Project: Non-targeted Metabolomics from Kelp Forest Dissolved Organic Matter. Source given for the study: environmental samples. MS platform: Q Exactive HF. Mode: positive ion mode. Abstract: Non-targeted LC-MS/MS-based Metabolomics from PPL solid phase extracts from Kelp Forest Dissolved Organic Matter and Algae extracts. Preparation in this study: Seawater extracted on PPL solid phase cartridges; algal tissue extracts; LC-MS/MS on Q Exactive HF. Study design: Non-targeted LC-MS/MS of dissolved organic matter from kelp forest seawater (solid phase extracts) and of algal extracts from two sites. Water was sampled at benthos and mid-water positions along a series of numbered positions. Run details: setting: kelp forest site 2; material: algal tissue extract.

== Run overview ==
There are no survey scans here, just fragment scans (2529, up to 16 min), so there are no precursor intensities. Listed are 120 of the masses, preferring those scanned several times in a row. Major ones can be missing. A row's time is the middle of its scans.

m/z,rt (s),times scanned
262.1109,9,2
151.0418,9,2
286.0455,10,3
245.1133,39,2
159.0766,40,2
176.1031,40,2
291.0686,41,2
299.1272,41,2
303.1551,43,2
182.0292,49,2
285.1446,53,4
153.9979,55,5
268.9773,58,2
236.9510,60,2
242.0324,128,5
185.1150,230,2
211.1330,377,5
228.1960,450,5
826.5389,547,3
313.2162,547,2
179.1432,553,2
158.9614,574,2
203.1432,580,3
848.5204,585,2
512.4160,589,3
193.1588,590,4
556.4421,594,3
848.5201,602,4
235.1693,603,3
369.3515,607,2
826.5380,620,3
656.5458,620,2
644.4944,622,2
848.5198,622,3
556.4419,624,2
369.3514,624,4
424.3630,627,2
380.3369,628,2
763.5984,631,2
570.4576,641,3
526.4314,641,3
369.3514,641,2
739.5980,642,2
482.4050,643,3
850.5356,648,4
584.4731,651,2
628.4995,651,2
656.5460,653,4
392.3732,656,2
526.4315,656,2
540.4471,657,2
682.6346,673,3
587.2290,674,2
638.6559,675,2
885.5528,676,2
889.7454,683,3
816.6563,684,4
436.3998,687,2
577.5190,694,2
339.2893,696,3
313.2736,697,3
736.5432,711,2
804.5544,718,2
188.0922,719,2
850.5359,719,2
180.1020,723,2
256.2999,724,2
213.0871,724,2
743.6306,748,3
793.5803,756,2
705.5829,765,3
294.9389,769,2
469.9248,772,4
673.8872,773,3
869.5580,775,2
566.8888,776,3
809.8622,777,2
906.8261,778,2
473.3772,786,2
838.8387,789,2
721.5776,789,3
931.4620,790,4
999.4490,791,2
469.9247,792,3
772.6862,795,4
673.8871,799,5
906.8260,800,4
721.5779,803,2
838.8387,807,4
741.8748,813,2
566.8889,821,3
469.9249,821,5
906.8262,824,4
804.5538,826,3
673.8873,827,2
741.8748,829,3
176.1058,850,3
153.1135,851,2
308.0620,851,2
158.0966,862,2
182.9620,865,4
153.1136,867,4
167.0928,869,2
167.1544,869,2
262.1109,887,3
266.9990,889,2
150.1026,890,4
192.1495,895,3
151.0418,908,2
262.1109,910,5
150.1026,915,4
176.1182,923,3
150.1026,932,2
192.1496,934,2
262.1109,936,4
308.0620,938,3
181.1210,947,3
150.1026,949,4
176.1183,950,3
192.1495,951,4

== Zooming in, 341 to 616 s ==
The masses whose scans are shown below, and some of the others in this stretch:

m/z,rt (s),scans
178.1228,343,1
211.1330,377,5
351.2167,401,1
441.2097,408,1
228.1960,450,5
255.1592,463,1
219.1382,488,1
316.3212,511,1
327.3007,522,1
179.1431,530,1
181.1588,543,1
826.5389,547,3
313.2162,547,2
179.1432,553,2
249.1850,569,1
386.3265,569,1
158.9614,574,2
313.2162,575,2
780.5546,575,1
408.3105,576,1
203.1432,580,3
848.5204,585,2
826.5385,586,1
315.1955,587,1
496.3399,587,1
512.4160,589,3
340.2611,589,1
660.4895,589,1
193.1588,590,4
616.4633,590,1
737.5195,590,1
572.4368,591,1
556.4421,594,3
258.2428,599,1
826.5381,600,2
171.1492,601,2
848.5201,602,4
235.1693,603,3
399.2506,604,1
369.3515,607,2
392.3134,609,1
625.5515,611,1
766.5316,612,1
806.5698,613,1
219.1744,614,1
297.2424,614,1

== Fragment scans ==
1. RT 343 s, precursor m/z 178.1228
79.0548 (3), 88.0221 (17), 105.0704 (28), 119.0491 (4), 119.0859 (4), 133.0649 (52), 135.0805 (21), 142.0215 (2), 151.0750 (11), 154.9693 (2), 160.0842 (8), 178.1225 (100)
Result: Composition C11H16NO+; not identified further.
Annotated peaks: 178.1225: C11H16NO+ precursor; 135.0805: C9H11O+ (C2H5N lost); 133.0649: C9H9O+ (C2H7N lost); 119.0859: C9H11+ (C2H5NO lost); 119.0491: C8H7O+ (C3H9N lost); 105.0704: C8H9+ (C3H7NO lost); 79.0548: C6H7+ (C5H9NO lost)

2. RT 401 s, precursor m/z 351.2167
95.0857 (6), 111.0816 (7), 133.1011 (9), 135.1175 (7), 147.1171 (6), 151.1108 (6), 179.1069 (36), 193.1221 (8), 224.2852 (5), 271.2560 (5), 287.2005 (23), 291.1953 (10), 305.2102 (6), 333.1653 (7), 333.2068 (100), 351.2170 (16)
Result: C20H31O5+; most likely C20H30O5 as [M+H]+. No structure assigned.
Annotated peaks: 351.2170: C20H31O5+ precursor; 333.2068: C20H29O4+ (H2O lost); 287.2005: C19H27O2+ (CH2O2 + H2O lost); 193.1221: C12H17O2+; 179.1069: C11H15O2+; 147.1171: C11H15+; 135.1175: C10H15+; 133.1011: C10H13+; 111.0816: C7H11O+; 95.0857: C7H11+

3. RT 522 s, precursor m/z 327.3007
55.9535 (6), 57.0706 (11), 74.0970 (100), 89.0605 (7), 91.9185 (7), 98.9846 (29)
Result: Composition C19H39N2O2+; not identified further.
Annotated peaks: 74.0970: C4H12N+; 57.0706: C4H9+

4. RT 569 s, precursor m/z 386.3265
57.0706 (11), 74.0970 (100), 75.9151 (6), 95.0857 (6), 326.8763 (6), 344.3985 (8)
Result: Composition C22H44NO4+; not identified further.
Annotated peaks: 95.0857: C7H11+; 74.0970: C4H12N+; 57.0706: C4H9+

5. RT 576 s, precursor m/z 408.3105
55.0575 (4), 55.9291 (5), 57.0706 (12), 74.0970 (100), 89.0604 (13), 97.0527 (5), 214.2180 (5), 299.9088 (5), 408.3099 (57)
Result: Composition C24H42NO4+; not identified further.
Annotated peaks: 408.3099: C24H42NO4+ precursor; 214.2180: C13H28NO+; 74.0970: C4H12N+; 57.0706: C4H9+

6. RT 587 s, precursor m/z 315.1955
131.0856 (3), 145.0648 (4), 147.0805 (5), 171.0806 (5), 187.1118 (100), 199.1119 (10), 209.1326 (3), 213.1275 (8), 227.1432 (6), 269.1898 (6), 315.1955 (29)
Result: [M+H]+ of 1,4a-dimethyl-9-oxo-7-propan-2-yl-3,4,10,10a-tetrahydro-2H-phenanthrene-1-carboxylic acid (C20H26O3); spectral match. CC(C)c1ccc2c(c1)C(=O)CC1C(C)(C(=O)O)CCCC21C. (Lipids and lipid-like molecules > Prenol lipids).
Annotated peaks: 315.1955: C20H27O3+ precursor; 227.1432: C16H19O+ (C4H8O2 lost); 213.1275: C15H17O+; 209.1326: C16H17+; 199.1119: C14H15O+; 187.1118: C13H15O+; 171.0806: C12H11O+; 147.0805: C10H11O+; 145.0648: C10H9O+; 131.0856: C10H11+

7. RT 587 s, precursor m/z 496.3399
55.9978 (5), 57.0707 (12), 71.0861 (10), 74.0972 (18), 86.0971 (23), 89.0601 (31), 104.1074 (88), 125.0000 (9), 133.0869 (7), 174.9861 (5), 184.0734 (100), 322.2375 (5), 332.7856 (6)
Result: Fragments are those of a lysophosphatidylcholine. Mass fits LPC 16:0, C24H50NO7P, as [M+H]+. The spectrum gives chain length, not branching or attachment site.
Annotated peaks: 184.0734: C5H15NO4P+; 125.0000: C2H6O4P+; 104.1074: C5H14NO+; 86.0971: C5H12N+; 74.0972: C4H12N+; 71.0861: C5H11+; 57.0707: C4H9+

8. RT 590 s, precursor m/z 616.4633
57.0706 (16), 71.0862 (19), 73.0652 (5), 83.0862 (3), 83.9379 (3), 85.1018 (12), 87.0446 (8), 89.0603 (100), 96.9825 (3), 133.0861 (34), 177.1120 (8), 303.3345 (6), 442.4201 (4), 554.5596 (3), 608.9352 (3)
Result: C30H66NO11+; most likely C30H62O11 as [M+NH4]+. No structure assigned. Likely class: Organooxygen compounds.
Annotated peaks: 177.1120: C8H17O4+; 133.0861: C6H13O3+; 89.0603: C4H9O2+; 87.0446: C4H7O2+; 85.1018: C6H13+; 73.0652: C4H9O+; 71.0862: C5H11+; 57.0706: C4H9+
Structure candidates for C30H62O11 [M+NH4]+, most likely first: CCCCCCCCCCOCCOCCOCCOCCOCCOCCOCCOCCOCCOCCO, p=0.46; none of these, p=0.54

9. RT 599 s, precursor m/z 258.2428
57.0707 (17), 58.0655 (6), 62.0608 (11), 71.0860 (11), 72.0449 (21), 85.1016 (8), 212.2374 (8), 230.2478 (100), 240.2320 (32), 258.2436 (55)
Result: C15H32NO2+; most likely C15H31NO2 as [M+H]+. No structure assigned. Likely class: Carboxylic acids and derivatives.
Annotated peaks: 258.2436: C15H32NO2+ precursor; 240.2320: C15H30NO+ (H2O lost); 230.2478: C14H32NO+ (CO lost); 212.2374: C14H30N+ (CH2O2 lost); 85.1016: C6H13+; 72.0449: C3H6NO+; 71.0860: C5H11+; 62.0608: C2H8NO+; 58.0655: C3H8N+; 57.0707: C4H9+
Structure candidates for C15H31NO2 [M+H]+, most likely first: CCCCCCCCCCCCN(C=O)CCO (in silico), p=0.20; none of these, p=0.80

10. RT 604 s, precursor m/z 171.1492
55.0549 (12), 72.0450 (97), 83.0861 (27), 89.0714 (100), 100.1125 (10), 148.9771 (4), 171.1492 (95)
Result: C9H19N2O+; most likely C9H18N2O as [M+H]+. No structure assigned.
Annotated peaks: 171.1492: C9H19N2O+ precursor; 100.1125: C6H14N+ (C3H5NO lost); 89.0714: C3H9N2O+ (C6H10 lost); 83.0861: C6H11+ (C3H8N2O lost); 72.0450: C3H6NO+ (C6H13N lost); 55.0549: C4H7+
Structure candidates for C9H18N2O [M+H]+, most likely first: 3-Cyclohexyl-1,1-dimethylurea, CN(C)C(=O)NC1CCCCC1, p=0.14; none of these, p=0.86

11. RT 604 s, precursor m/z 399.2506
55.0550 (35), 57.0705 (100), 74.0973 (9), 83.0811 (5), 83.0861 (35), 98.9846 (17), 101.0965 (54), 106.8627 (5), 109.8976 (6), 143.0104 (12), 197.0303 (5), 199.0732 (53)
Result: Putatively Tri(butoxyethyl)phosphate (C18H39O7P, [M+H]+): CCCCOCCOP(=O)(OCCOCCCC)OCCOCCCC A positional isomer or stereoisomer could give the same spectrum.
Annotated peaks: 199.0732: C6H16O5P+; 143.0104: C2H8O5P+; 101.0965: C6H13O+; 98.9846: H4O4P+; 83.0861: C6H11+; 57.0705: C4H9+; 55.0550: C4H7+

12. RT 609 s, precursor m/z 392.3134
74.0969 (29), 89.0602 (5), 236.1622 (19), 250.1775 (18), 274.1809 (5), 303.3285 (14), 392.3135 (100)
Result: Composition C22H43NNaO3+; not identified further. This ion alone may not settle the call.
Annotated peaks: 392.3135: C22H43NNaO3+ precursor; 236.1622: C12H23NNaO2+; 74.0969: C4H12N+

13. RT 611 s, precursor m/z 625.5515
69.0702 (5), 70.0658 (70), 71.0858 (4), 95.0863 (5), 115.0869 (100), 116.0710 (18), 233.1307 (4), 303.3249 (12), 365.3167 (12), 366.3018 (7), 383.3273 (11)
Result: C37H73N2O5+; most likely C37H72N2O5 as [M+H]+. No structure assigned. Likely class: Carboxylic acids and derivatives.
Annotated peaks: 383.3273: C22H43N2O3+; 366.3018: C22H40NO3+; 365.3167: C22H41N2O2+; 116.0710: C5H10NO2+; 115.0869: C5H11N2O+; 95.0863: C7H11+; 70.0658: C4H8N+; 69.0702: C5H9+
Structure candidates for C37H72N2O5 [M+H]+, most likely first: Ornithine-containing lipid, CC(C)CCCCCCCCCCCC(=O)OC(CCCCCCCCCCCC(C)C)CC(=O)NC(CCCN)C(=O)O, p=0.15; CCCCCCCCCCCCCCC(CC(=O)NC(CCCN)C(=O)O)OC(=O)CCCCCCCCCCCC(C)C (in silico), p=0.06; CCCCCCCCCCCCCCC(=O)OC(CCCCCCCCCCCCCC)CC(=O)NC(CCCN)C(=O)O (in silico), p=0.03; none of these, p=0.76

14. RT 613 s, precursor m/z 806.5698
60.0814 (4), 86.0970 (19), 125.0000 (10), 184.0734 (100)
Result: Lipid: PC 38:6 (C46H80NO8P, [M+H]+). Only the total of carbons and double bonds is known.
Annotated peaks: 184.0734: C5H15NO4P+; 125.0000: C2H6O4P+; 86.0970: C5H12N+; 60.0814: C3H10N+

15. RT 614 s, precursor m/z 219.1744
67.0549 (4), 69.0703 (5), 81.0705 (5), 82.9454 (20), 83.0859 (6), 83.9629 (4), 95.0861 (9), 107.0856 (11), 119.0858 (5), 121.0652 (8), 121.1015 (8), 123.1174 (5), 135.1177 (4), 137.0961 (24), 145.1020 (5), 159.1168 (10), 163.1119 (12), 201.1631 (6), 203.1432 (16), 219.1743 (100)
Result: Composition C15H23O+; not identified further.
Annotated peaks: 219.1743: C15H23O+ precursor; 203.1432: C14H19O+ (CH4 lost); 163.1119: C11H15O+ (C4H8 lost); 159.1168: C12H15+ (C3H8O lost); 145.1020: C11H13+ (C4H10O lost); 137.0961: C9H13O+ (C6H10 lost); 135.1177: C10H15+ (C5H8O lost); 123.1174: C9H15+ (C6H8O lost); 121.1015: C9H13+ (C6H10O lost); 121.0652: C8H9O+ (C7H14 lost); 119.0858: C9H11+; 107.0856: C8H11+; 95.0861: C7H11+; 83.0859: C6H11+; 81.0705: C6H9+; 69.0703: C5H9+; 67.0549: C5H7+
Structure candidates for C15H22O [M+H]+, most likely first: Nootkatone, C=C(C)C1CCC2=CC(=O)CC(C)C2(C)C1, p=0.22; CC(=O)C1=CC=C2C(C)(C)CCCC2(C)C1, p=0.05; none of these, p=0.73

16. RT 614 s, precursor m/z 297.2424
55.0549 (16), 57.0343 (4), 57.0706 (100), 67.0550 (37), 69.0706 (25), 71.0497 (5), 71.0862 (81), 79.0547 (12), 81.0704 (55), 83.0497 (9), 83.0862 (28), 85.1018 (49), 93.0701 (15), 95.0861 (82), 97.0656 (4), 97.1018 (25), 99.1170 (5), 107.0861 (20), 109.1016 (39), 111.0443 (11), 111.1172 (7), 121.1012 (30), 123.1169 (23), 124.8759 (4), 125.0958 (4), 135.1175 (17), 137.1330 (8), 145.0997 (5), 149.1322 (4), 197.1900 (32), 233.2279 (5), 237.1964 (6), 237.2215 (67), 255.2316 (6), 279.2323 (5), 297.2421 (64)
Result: Composition C18H33O3+; not identified further.
Annotated peaks: 297.2421: C18H33O3+ precursor; 279.2323: C18H31O2+ (H2O lost); 237.2215: C16H29O+ (C2H4O2 lost); 233.2279: C17H29+ (CH2O2 + H2O lost); 197.1900: C13H25O+; 137.1330: C10H17+; 135.1175: C10H15+; 123.1169: C9H15+; 121.1012: C9H13+; 111.1172: C8H15+; 111.0443: C6H7O2+; 109.1016: C8H13+; 107.0861: C8H11+; 99.1170: C7H15+; 97.1018: C7H13+; 97.0656: C6H9O+; 95.0861: C7H11+; 93.0701: C7H9+; 85.1018: C6H13+; 83.0862: C6H11+; 83.0497: C5H7O+; 81.0704: C6H9+; 79.0547: C6H7+; 71.0862: C5H11+; 71.0497: C4H7O+; 69.0706: C5H9+; 67.0550: C5H7+; 57.0706: C4H9+; 57.0343: C3H5O+; 55.0549: C4H7+

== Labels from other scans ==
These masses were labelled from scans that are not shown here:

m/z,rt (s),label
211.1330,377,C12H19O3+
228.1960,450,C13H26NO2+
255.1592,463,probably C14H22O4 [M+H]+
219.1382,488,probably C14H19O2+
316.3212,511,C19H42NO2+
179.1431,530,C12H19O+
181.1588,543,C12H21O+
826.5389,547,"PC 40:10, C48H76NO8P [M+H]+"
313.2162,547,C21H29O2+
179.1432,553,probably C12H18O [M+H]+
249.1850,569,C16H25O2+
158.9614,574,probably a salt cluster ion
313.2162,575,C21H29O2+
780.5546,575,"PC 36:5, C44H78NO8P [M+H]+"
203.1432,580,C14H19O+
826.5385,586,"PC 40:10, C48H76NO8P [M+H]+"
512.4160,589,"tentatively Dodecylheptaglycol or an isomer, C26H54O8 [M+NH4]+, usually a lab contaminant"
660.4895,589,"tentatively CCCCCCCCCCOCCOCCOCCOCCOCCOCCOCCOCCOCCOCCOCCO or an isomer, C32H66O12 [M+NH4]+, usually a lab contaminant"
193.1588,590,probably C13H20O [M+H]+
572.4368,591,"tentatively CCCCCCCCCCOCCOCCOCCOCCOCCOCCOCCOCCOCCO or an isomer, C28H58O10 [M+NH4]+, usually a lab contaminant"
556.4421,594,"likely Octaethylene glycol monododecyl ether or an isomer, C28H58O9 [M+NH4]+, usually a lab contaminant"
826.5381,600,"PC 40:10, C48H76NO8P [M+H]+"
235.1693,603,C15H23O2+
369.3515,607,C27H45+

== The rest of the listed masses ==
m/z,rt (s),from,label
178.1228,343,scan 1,C11H16NO+
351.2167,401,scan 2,probably C20H30O5 [M+H]+
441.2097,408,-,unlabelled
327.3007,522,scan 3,C19H39N2O2+
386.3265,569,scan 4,C22H44NO4+
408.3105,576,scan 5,C24H42NO4+
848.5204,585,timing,probably [M+Na]+ of the molecule that gives 826.5385 (PC 40:10)
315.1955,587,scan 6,"putatively 1,4a-dimethyl-9-oxo-7-propan-2-yl-3,4,10,10a-tetrahydro-2H-phenanthrene-1-carboxylic acid, C20H26O3 [M+H]+"
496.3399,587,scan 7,"LPC 16:0, C24H50NO7P [M+H]+"
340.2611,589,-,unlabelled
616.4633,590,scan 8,"probably C30H62O11 [M+NH4]+, in a PEG-type series, so probably a contaminant"
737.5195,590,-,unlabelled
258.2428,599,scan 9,probably C15H31NO2 [M+H]+
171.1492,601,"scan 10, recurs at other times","probably C9H18N2O [M+H]+ (perhaps background, or a peak's tail)"
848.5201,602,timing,probably [M+Na]+ of the molecule that gives 826.5381 (PC 40:10)
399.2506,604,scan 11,"putatively Tri(butoxyethyl)phosphate, C18H39O7P [M+H]+, usually a lab contaminant"
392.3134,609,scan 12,probably C22H43NNaO3+
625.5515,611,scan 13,probably C37H72N2O5 [M+H]+
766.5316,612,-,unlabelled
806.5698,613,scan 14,"PC 38:6, C46H80NO8P [M+H]+"
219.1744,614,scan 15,C15H23O+
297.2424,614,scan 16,C18H33O3+

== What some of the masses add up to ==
- At 586 s, 2 masses probably come from one molecule, PC 40:10 (C48H76NO8P): 826.5385 [M+H]+ and 848.5204 [M+Na]+.
- At 600 s, 2 masses probably come from one molecule, PC 40:10 (C48H76NO8P): 826.5381 [M+H]+ and 848.5201 [M+Na]+.